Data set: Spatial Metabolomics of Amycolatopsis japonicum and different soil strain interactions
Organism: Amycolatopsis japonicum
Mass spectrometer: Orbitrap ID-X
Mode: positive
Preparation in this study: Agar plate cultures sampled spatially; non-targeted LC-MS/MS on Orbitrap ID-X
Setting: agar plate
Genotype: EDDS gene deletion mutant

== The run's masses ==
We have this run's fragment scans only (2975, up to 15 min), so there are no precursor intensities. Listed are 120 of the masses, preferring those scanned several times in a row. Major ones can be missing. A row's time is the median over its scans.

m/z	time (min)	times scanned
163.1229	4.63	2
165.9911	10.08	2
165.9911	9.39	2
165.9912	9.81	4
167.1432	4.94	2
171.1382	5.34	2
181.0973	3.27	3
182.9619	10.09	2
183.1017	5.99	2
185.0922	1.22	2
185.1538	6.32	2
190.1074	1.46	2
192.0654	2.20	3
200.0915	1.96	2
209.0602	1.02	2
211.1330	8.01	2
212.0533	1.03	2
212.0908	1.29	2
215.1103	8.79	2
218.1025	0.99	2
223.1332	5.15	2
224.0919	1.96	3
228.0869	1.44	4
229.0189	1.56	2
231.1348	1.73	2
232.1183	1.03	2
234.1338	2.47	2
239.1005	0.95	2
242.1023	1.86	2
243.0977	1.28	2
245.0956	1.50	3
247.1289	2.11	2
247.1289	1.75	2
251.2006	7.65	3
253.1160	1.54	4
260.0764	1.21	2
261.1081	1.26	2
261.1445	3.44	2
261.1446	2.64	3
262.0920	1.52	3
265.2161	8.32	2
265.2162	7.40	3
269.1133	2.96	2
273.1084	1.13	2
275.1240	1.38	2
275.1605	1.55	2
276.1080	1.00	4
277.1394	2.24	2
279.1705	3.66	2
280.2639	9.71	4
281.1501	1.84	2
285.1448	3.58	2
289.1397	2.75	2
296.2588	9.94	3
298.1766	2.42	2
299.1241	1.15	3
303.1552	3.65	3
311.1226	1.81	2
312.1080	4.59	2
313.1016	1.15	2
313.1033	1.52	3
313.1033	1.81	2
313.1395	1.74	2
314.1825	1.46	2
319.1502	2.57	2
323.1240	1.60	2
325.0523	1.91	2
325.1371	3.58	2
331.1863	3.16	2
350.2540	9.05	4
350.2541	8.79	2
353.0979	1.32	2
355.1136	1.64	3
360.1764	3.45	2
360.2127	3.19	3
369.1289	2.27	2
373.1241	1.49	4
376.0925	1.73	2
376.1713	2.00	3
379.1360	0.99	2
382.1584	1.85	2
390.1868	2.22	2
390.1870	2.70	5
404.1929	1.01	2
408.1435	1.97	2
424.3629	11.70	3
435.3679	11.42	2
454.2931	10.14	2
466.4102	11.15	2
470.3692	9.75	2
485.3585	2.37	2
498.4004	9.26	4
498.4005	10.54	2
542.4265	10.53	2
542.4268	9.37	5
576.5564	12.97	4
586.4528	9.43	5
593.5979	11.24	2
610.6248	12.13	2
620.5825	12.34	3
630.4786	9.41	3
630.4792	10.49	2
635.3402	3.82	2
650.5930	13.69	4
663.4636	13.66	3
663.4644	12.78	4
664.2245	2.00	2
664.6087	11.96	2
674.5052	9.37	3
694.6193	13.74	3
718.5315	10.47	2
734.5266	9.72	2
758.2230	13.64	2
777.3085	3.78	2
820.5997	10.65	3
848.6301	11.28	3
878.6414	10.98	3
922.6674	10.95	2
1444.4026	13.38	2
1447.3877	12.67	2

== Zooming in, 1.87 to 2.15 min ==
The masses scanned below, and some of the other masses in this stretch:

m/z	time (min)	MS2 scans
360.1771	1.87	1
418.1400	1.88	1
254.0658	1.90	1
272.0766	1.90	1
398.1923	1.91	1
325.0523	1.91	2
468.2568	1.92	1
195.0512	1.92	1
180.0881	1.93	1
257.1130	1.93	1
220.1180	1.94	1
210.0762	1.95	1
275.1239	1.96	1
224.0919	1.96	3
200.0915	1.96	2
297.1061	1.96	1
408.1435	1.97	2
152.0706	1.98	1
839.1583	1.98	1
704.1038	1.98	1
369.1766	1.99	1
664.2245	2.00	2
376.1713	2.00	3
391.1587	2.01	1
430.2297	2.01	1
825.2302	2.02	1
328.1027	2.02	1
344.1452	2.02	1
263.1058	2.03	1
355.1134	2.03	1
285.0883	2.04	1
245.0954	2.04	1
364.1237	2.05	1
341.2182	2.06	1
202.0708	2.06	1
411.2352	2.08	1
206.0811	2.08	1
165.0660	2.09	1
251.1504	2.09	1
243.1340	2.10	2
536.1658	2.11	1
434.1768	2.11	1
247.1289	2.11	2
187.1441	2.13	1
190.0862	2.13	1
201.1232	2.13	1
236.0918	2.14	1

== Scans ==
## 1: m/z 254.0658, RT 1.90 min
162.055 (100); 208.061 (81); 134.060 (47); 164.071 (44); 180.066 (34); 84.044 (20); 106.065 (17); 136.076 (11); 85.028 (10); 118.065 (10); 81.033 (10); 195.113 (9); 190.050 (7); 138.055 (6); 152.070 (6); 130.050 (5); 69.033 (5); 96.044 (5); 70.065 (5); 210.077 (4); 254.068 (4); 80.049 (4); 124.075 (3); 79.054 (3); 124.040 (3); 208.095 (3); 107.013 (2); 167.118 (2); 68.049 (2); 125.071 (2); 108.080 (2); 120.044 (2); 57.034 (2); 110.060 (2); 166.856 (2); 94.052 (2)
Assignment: The ion is C11H12NO6+. (p = 1.00). Class: Carboxylic acids and derivatives.
Peak formulas, by exact mass:
- 69.033 C4H5O+
- 70.065 C4H8N+
- 81.033 C5H5O+
- 84.044 C4H6NO+
- 85.028 C4H5O2+
- 96.044 C5H6NO+
- 106.065 C7H8N+
- 118.065 C8H8N+
- 130.050 C5H8NO3+
- 134.060 C8H8NO+
- 136.076 C8H10NO+
- 138.055 C7H8NO2+
- 152.070 C8H10NO2+
- 162.055 C9H8NO2+ (C2H4O4 lost)
- 164.071 C9H10NO2+ (C2H2O4 lost)
- 180.066 C9H10NO3+ (C2H2O3 lost)
- 190.050 C10H8NO3+ (CH2O2 + H2O lost)
- 208.061 C10H10NO4+ (CH2O2 lost)
- 254.068 C11H12NO6+ (precursor)

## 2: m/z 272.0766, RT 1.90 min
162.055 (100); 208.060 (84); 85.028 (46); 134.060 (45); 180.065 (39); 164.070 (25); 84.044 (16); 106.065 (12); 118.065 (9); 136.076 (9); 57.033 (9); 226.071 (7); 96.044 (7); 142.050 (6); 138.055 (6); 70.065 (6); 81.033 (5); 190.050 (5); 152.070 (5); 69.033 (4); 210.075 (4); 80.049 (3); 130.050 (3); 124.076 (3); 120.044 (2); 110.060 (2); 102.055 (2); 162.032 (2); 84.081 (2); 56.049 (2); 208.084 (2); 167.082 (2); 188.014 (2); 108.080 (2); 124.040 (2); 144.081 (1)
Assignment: Likely formula C11H13NO7 ([M+H]+, ion C11H14NO7+). (p = 0.85). Class: Carboxylic acids and derivatives.
Peak formulas, by exact mass:
- 57.033 C3H5O+
- 69.033 C4H5O+
- 70.065 C4H8N+
- 81.033 C5H5O+
- 84.044 C4H6NO+
- 85.028 C4H5O2+
- 96.044 C5H6NO+
- 106.065 C7H8N+
- 118.065 C8H8N+
- 134.060 C8H8NO+
- 136.076 C8H10NO+
- 138.055 C7H8NO2+
- 142.050 C6H8NO3+
- 152.070 C8H10NO2+
- 162.055 C9H8NO2+
- 164.070 C9H10NO2+
- 180.065 C9H10NO3+ (C2H4O4 lost)
- 190.050 C10H8NO3+
- 208.060 C10H10NO4+ (CH2O2 + H2O lost)
- 226.071 C10H12NO5+ (CH2O2 lost)

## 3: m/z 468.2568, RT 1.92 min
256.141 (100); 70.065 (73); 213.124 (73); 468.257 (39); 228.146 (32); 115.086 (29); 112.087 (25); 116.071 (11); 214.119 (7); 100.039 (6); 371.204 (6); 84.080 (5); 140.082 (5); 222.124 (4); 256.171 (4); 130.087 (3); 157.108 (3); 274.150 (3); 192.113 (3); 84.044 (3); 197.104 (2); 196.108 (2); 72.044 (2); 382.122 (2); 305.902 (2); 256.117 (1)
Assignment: Likely formula C20H33N7O6 ([M+H]+, ion C20H34N7O6+). (p = 1.00). Class: Polypeptides.
Peak formulas, by exact mass:
- 70.065 C4H8N+
- 84.080 C5H10N+
- 100.039 C4H6NO2+
- 112.087 C5H10N3+
- 115.086 C5H11N2O+
- 116.071 C5H10NO2+
- 140.082 C6H10N3O+
- 213.124 C10H17N2O3+
- 214.119 C9H16N3O3+
- 222.124 C11H16N3O2+
- 228.146 C9H18N5O2+
- 256.141 C10H18N5O3+
- 371.204 C15H27N6O5+ (C5H7NO lost)
- 468.257 C20H34N7O6+ (precursor)

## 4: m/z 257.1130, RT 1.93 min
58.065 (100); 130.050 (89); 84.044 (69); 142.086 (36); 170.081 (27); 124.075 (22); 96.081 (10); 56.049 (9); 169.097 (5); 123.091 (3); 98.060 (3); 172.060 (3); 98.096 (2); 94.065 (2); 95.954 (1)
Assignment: The ion is C11H17N2O5+. (p = 0.96). Class: Carboxylic acids and derivatives.
Peak formulas, by exact mass:
- 56.049 C3H6N+
- 58.065 C3H8N+
- 84.044 C4H6NO+
- 96.081 C6H10N+
- 124.075 C7H10NO+
- 130.050 C5H8NO3+
- 142.086 C7H12NO2+
- 169.097 C8H13N2O2+ (C3H4O3 lost)
- 170.081 C8H12NO3+ (C3H5NO2 lost)

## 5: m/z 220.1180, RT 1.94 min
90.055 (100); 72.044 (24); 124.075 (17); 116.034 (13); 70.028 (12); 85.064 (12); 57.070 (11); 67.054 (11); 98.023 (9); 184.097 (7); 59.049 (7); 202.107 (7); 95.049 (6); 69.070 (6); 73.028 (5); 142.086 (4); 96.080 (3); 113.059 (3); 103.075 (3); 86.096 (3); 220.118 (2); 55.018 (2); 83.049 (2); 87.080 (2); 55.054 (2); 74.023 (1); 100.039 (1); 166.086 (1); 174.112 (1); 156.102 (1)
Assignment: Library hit: pantothenic acid; C9H17NO5; [M+H]+; CC(C)(CO)C(O)C(=O)NCCC(=O)O.
Peak formulas, by exact mass:
- 55.018 C3H3O+
- 57.070 C4H9+
- 59.049 C3H7O+
- 67.054 C5H7+
- 69.070 C5H9+
- 70.028 C3H4NO+
- 72.044 C3H6NO+
- 73.028 C3H5O2+
- 74.023 C2H4NO2+
- 83.049 C5H7O+
- 85.064 C5H9O+
- 86.096 C5H12N+
- 87.080 C5H11O+
- 90.055 C3H8NO2+
- 95.049 C6H7O+
- 96.080 C6H10N+
- 98.023 C4H4NO2+
- 100.039 C4H6NO2+
- 103.075 C5H11O2+ (piece *C(O)C(C)(C)CO)
- 113.059 C6H9O2+
- 116.034 C4H6NO3+ (piece *C(=O)NCCC(=O)O)
- 124.075 C7H10NO+
- 142.086 C7H12NO2+ (C2H6O3 lost)
- 156.102 C8H14NO2+ (CH2O2 + H2O lost)
- 166.086 C9H12NO2+ (3 H2O lost)
- 174.112 C8H16NO3+ (CH2O2 lost)
- 184.097 C9H14NO3+ (2 H2O lost)
- 202.107 C9H16NO4+ (H2O lost)
- 220.118 C9H18NO5+ (precursor)

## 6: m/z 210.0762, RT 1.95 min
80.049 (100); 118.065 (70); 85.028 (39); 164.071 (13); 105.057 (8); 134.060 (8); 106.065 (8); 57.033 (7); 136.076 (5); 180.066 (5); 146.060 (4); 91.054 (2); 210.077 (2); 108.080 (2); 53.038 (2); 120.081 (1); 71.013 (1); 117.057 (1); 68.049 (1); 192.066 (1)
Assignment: The ion is C10H12NO4+. (p = 1.00).
Peak formulas, by exact mass:
- 57.033 C3H5O+
- 80.049 C5H6N+
- 85.028 C4H5O2+
- 106.065 C7H8N+
- 118.065 C8H8N+ (C2H4O4 lost)
- 134.060 C8H8NO+ (C2H4O3 lost)
- 136.076 C8H10NO+ (C2H2O3 lost)
- 164.071 C9H10NO2+ (CH2O2 lost)
- 180.066 C9H10NO3+ (CH2O lost)
- 210.077 C10H12NO4+ (precursor)

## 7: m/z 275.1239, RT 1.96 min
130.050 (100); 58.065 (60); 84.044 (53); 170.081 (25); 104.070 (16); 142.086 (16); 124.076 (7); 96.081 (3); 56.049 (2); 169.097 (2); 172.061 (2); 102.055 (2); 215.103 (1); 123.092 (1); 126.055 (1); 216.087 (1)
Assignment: Likely formula C11H18N2O6 ([M+H]+, ion C11H19N2O6+). (p = 0.99).
Chance of each structure for C11H18N2O6 [M+H]+:
- 22% CCC(NC(=O)CCC(NC(C)=O)C(=O)O)C(=O)O (in silico)
- 78% none of these
Peak formulas, by exact mass:
- 58.065 C3H8N+
- 84.044 C4H6NO+
- 104.070 C4H10NO2+
- 124.076 C7H10NO+
- 130.050 C5H8NO3+
- 142.086 C7H12NO2+
- 170.081 C8H12NO3+

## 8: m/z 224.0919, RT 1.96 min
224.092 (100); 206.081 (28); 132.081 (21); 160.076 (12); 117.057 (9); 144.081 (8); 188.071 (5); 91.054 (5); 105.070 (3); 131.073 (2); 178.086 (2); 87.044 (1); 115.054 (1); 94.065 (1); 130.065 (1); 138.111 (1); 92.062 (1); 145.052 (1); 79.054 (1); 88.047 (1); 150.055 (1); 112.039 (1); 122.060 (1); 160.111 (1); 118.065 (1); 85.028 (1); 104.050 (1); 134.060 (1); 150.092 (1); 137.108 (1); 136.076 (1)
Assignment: Likely formula C11H13NO4 ([M+H]+, ion C11H14NO4+). (p = 0.89).
Peak formulas, by exact mass:
- 87.044 C4H7O2+
- 91.054 C7H7+
- 94.065 C6H8N+
- 105.070 C8H9+
- 115.054 C9H7+
- 117.057 C8H7N+•
- 130.065 C9H8N+ (C2H6O4 lost)
- 132.081 C9H10N+ (C2H4O4 lost)
- 144.081 C10H10N+ (CH4O4 lost)
- 160.076 C10H10NO+ (CH2O2 + H2O lost)
- 178.086 C10H12NO2+ (CH2O2 lost)
- 188.071 C11H10NO2+ (2 H2O lost)
- 206.081 C11H12NO3+ (H2O lost)
- 224.092 C11H14NO4+ (precursor)

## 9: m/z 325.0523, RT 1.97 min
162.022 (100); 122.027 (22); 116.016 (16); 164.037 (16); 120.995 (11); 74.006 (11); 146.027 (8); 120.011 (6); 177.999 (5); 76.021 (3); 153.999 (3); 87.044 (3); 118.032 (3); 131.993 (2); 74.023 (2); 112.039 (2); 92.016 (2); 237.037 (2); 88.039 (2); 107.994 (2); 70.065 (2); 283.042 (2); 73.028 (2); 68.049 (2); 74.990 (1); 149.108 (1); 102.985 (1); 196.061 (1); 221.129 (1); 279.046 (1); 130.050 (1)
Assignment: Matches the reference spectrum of N,N'-Diacetyl-L-cystine. Formula C10H16N2O6S2, ion [M+H]+, structure CC(=O)NC(CSSCC(NC(C)=O)C(=O)O)C(=O)O. Compound class: Organic acids and derivatives / Carboxylic acids and derivatives.
Peak formulas, by exact mass:
- 68.049 C4H6N+
- 73.028 C3H5O2+
- 74.006 C2H4NS+
- 74.023 C2H4NO2+
- 74.990 C2H3OS+
- 76.021 C2H6NS+
- 88.039 C3H6NO2+
- 92.016 C2H6NOS+
- 102.985 C3H3O2S+
- 112.039 C5H6NO2+
- 116.016 C4H6NOS+
- 118.032 C4H8NOS+
- 120.011 C3H6NO2S+
- 120.995 C3H5O3S+
- 122.027 C3H8NO2S+
- 130.050 C5H8NO3+ (piece *CC(NC(C)=O)C(=O)O)
- 146.027 C5H8NO2S+
- 153.999 C3H8NO2S2+
- 162.022 C5H8NO3S+ (piece *SCC(NC(C)=O)C(=O)O)
- 164.037 C5H10NO3S+ (piece *SCC(NC(C)=O)C(=O)O)
- 177.999 C5H8NO2S2+
- 279.046 C9H15N2O4S2+ (CH2O2 lost)
- 283.042 C8H15N2O5S2+ (C2H2O lost)

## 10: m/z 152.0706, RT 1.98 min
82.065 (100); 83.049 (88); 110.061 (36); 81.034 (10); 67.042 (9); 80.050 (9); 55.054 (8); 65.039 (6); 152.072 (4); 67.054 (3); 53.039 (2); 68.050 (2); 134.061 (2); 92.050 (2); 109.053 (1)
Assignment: The ion is C8H10NO2+. (p = 1.00). Class: Furans.
Chance of each structure:
- 13% CC(=O)NCc1ccc(CO)o1 as [M+H-H2O]+ (in silico)
- 9% N-[(E)-2-(furan-2-yl)ethenyl]acetamide, CC(=O)NC=Cc1ccco1 as [M+H]+
- 7% N-[(E)-2-(furan-3-yl)ethenyl]acetamide, CC(=O)NC=Cc1ccoc1 as [M+H]+
- 5% CC(=O)NC1C=CC2COC1O2 as [M+H-H2O]+
- 66% none of these
Peak formulas, by exact mass:
- 55.054 C4H7+ (C4H3NO2 lost)
- 65.039 C5H5+ (C3H5NO2 lost)
- 80.050 C5H6N+ (C3H4O2 lost)
- 81.034 C5H5O+ (C3H5NO lost)
- 82.065 C5H8N+ (C3H2O2 lost)
- 83.049 C5H7O+ (C3H3NO lost)
- 110.061 C6H8NO+ (C2H2O lost)
- 152.072 C8H10NO2+ (precursor)

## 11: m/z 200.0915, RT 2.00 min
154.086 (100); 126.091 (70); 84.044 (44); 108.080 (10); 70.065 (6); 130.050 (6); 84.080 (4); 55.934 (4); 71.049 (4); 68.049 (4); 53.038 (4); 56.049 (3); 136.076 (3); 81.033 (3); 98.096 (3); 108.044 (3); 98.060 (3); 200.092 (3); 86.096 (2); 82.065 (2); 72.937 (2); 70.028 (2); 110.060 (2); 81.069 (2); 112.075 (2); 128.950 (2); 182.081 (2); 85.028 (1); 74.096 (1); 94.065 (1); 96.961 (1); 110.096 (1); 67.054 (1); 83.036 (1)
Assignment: The ion is C9H14NO4+. (p = 0.99).
Peak formulas, by exact mass:
- 70.065 C4H8N+
- 71.049 C4H7O+
- 84.044 C4H6NO+
- 84.080 C5H10N+
- 108.080 C7H10N+ (C2H4O4 lost)
- 126.091 C7H12NO+ (C2H2O3 lost)
- 130.050 C5H8NO3+ (C4H6O lost)
- 154.086 C8H12NO2+ (CH2O2 lost)
- 200.092 C9H14NO4+ (precursor)

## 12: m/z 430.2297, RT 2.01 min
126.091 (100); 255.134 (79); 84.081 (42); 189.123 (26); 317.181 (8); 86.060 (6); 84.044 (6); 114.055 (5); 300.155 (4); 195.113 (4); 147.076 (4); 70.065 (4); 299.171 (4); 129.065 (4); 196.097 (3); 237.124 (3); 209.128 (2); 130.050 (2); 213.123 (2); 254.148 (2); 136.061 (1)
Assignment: Tentative composition C18H32N5O7+. (p = 0.51).
Peak formulas, by exact mass:
- 70.065 C4H8N+
- 84.044 C4H6NO+
- 84.081 C5H10N+
- 86.060 C4H8NO+
- 114.055 C5H8NO2+
- 126.091 C7H12NO+
- 147.076 C5H11N2O3+
- 189.123 C8H17N2O3+
- 195.113 C10H15N2O2+
- 255.134 C12H19N2O4+
- 300.155 C13H22N3O5+
- 317.181 C13H25N4O5+

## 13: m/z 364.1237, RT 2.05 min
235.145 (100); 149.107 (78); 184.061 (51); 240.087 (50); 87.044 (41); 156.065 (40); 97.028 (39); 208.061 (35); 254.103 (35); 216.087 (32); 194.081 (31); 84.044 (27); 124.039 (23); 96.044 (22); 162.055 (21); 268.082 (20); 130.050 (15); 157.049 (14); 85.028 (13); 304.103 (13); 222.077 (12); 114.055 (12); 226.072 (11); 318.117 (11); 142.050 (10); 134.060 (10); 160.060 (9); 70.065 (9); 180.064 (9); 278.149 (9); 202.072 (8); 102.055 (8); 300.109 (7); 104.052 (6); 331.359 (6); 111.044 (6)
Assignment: Likely formula C14H21NO10 ([M+H]+, ion C14H22NO10+). (p = 0.95). Class: Carboxylic acids and derivatives.
Peak formulas, by exact mass:
- 70.065 C4H8N+
- 84.044 C4H6NO+
- 85.028 C4H5O2+
- 87.044 C4H7O2+
- 96.044 C5H6NO+
- 97.028 C5H5O2+
- 102.055 C4H8NO2+
- 111.044 C6H7O2+
- 114.055 C5H8NO2+
- 124.039 C6H6NO2+
- 130.050 C5H8NO3+
- 134.060 C8H8NO+
- 142.050 C6H8NO3+
- 156.065 C7H10NO3+
- 157.049 C7H9O4+
- 160.060 C6H10NO4+
- 162.055 C9H8NO2+
- 180.064 C9H10NO3+
- 184.061 C8H10NO4+
- 194.081 C10H12NO3+
- 202.072 C8H12NO5+
- 216.087 C9H14NO5+
- 240.087 C11H14NO5+
- 254.103 C12H16NO5+
- 268.082 C12H14NO6+
- 304.103 C12H18NO8+ (C2H4O2 lost)
- 318.117 C13H20NO8+ (CH2O2 lost)

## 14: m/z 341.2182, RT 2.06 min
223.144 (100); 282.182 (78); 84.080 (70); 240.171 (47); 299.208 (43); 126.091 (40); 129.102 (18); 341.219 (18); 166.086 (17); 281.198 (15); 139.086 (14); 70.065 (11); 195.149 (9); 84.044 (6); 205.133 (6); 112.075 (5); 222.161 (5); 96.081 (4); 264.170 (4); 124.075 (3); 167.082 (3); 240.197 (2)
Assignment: Tentative composition C16H29N4O4+. (p = 0.64).
Peak formulas, by exact mass:
- 70.065 C4H8N+
- 84.044 C4H6NO+
- 84.080 C5H10N+
- 96.081 C6H10N+
- 112.075 C6H10NO+
- 126.091 C7H12NO+
- 129.102 C6H13N2O+
- 139.086 C7H11N2O+
- 166.086 C9H12NO2+
- 195.149 C11H19N2O+
- 205.133 C12H17N2O+
- 222.161 C12H20N3O+
- 223.144 C12H19N2O2+
- 240.171 C12H22N3O2+
- 264.170 C14H22N3O2+ (C2H7NO2 lost)
- 281.198 C14H25N4O2+ (C2H4O2 lost)
- 341.219 C16H29N4O4+ (precursor)

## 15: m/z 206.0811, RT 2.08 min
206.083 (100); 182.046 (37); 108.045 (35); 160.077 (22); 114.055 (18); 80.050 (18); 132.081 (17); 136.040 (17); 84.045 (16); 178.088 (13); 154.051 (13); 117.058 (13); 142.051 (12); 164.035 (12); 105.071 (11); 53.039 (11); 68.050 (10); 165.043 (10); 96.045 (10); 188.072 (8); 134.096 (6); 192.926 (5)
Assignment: Neutral losses: C3H6 to 164.035, C2H2O3 to 132.081. Fragments with one fitting formula: 134.096 C9H12N+, 96.045 C5H6NO+, 84.045 C4H6NO+, 80.050 C5H6N+, 68.050 C4H6N+, 53.039 C4H5+. Often a marker: 84.045 (glutamate or glutamine fragment); isomers are possible.

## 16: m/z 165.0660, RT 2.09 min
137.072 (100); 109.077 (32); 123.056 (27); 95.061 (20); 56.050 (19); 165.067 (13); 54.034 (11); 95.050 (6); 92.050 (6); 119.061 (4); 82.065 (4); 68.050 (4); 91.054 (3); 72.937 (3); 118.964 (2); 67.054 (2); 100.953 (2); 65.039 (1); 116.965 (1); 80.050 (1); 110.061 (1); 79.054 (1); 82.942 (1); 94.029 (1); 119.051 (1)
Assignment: The ion is C8H9N2O2+. (p = 1.00).
Peak formulas, by exact mass:
- 54.034 C3H4N+
- 56.050 C3H6N+
- 82.065 C5H8N+ (C3HNO2 lost)
- 92.050 C6H6N+ (C2H3NO2 lost)
- 95.050 C6H7O+ (C2H2N2O lost)
- 95.061 C5H7N2+ (C3H2O2 lost)
- 109.077 C6H9N2+ (C2O2 lost)
- 119.061 C7H7N2+ (CH2O2 lost)
- 123.056 C6H7N2O+ (C2H2O lost)
- 165.067 C8H9N2O2+ (precursor)

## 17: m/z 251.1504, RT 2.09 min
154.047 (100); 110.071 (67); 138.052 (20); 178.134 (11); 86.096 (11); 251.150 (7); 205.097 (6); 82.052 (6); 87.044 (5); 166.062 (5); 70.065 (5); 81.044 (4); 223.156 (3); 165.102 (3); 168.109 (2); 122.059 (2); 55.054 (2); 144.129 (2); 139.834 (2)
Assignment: Tentative composition C12H19N4O2+. (p = 0.54). Class: Carboxylic acids and derivatives.
Peak formulas, by exact mass:
- 70.065 C4H8N+
- 86.096 C5H12N+
- 87.044 C4H7O2+
- 110.071 C5H8N3+
- 154.047 C5H6N4O2+•
- 166.062 C7H8N3O2+ (C5H11N lost)
- 178.134 C10H16N3+ (C2H3NO2 lost)
- 205.097 C11H13N2O2+ (CH6N2 lost)
- 251.150 C12H19N4O2+ (precursor)

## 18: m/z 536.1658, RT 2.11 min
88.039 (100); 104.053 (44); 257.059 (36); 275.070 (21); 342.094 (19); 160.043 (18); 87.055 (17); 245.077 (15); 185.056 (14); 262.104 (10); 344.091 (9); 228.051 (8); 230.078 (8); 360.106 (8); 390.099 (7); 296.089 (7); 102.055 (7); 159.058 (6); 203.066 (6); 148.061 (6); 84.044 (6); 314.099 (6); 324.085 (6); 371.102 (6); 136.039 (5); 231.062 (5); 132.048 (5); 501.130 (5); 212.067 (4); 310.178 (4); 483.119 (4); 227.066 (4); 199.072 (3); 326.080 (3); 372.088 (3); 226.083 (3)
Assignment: Fragments with one fitting formula: 148.061 C5H10NO4+, 102.055 C4H8NO2+, 88.039 C3H6NO2+, 87.055 C3H7N2O+, 84.044 C4H6NO+.

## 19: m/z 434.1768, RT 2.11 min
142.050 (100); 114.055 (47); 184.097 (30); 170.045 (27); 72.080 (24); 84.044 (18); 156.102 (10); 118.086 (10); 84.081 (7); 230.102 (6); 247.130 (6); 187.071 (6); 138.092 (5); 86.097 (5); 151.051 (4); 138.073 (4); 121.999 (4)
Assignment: Tentative composition C17H28N3O10+. (p = 0.51).
Peak formulas, by exact mass:
- 72.080 C4H10N+
- 84.044 C4H6NO+
- 84.081 C5H10N+
- 86.097 C5H12N+
- 114.055 C5H8NO2+
- 118.086 C5H12NO2+
- 138.092 C8H12NO+
- 142.050 C6H8NO3+
- 151.051 C7H7N2O2+
- 156.102 C8H14NO2+
- 170.045 C7H8NO4+
- 184.097 C9H14NO3+
- 187.071 C7H11N2O4+
- 230.102 C10H16NO5+

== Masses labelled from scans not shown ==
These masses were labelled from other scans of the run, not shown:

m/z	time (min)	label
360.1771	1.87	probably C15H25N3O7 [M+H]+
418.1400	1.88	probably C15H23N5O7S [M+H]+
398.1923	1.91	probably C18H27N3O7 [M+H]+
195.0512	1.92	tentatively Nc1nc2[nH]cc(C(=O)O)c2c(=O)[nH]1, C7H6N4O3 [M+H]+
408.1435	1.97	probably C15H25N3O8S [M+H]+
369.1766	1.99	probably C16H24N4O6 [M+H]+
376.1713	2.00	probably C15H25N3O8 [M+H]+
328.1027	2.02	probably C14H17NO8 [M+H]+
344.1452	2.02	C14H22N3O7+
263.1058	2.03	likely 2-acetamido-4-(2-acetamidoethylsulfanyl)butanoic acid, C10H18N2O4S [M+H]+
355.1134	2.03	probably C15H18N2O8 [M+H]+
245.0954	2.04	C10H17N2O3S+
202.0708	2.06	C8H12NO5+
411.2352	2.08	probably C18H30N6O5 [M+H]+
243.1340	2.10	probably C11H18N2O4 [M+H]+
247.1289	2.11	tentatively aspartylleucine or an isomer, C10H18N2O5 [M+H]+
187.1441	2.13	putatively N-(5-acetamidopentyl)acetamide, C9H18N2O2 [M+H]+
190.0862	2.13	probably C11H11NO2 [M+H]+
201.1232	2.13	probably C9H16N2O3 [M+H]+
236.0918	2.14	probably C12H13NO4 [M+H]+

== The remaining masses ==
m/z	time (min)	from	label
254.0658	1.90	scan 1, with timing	probably [M+H-H2O]+ of the molecule that gives 272.0766 (C11H13NO7)
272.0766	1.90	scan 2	probably C11H13NO7 [M+H]+
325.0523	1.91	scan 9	putatively N,N'-Diacetyl-L-cystine, C10H16N2O6S2 [M+H]+
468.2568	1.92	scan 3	probably C20H33N7O6 [M+H]+
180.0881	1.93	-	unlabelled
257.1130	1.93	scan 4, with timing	probably [M+H-H2O]+ of the molecule that gives 275.1239 (C11H18N2O6)
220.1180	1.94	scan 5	putatively pantothenic acid, C9H17NO5 [M+H]+
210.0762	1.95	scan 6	C10H12NO4+
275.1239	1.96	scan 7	probably C11H18N2O6 [M+H]+
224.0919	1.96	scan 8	probably C11H13NO4 [M+H]+
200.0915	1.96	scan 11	C9H14NO4+
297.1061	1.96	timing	probably [M+Na]+ of the molecule that gives 275.1239 (C11H18N2O6)
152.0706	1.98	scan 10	C8H10NO2+
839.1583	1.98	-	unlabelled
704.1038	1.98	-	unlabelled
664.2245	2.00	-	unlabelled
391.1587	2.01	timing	probably [M+Na]+ of the molecule that gives 369.1766 (C16H24N4O6)
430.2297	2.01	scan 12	tentatively C18H32N5O7+
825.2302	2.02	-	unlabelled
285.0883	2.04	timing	probably [M+Na]+ of the molecule that gives 263.1058 (C10H18N2O4S)
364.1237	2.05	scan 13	probably C14H21NO10 [M+H]+
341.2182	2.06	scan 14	tentatively C16H29N4O4+
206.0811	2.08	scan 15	unlabelled
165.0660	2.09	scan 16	C8H9N2O2+
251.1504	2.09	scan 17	tentatively C12H19N4O2+
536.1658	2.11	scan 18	unlabelled
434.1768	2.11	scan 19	tentatively C17H28N3O10+

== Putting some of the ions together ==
- At 1.90 min, 2 masses probably come from one molecule, C11H13NO7: 272.0766 [M+H]+ and 254.0658 [M+H-H2O]+.
- At 1.96 min, 3 masses probably come from one molecule, C11H18N2O6: 275.1239 [M+H]+, 297.1061 [M+Na]+ and 257.1130 [M+H-H2O]+.
- At 1.99 min, 2 masses probably come from one molecule, C16H24N4O6: 369.1766 [M+H]+ and 391.1587 [M+Na]+.
- At 2.03 min, 2 masses probably come from one molecule, likely 2-acetamido-4-(2-acetamidoethylsulfanyl)butanoic acid (C10H18N2O4S): 263.1058 [M+H]+ and 285.0883 [M+Na]+.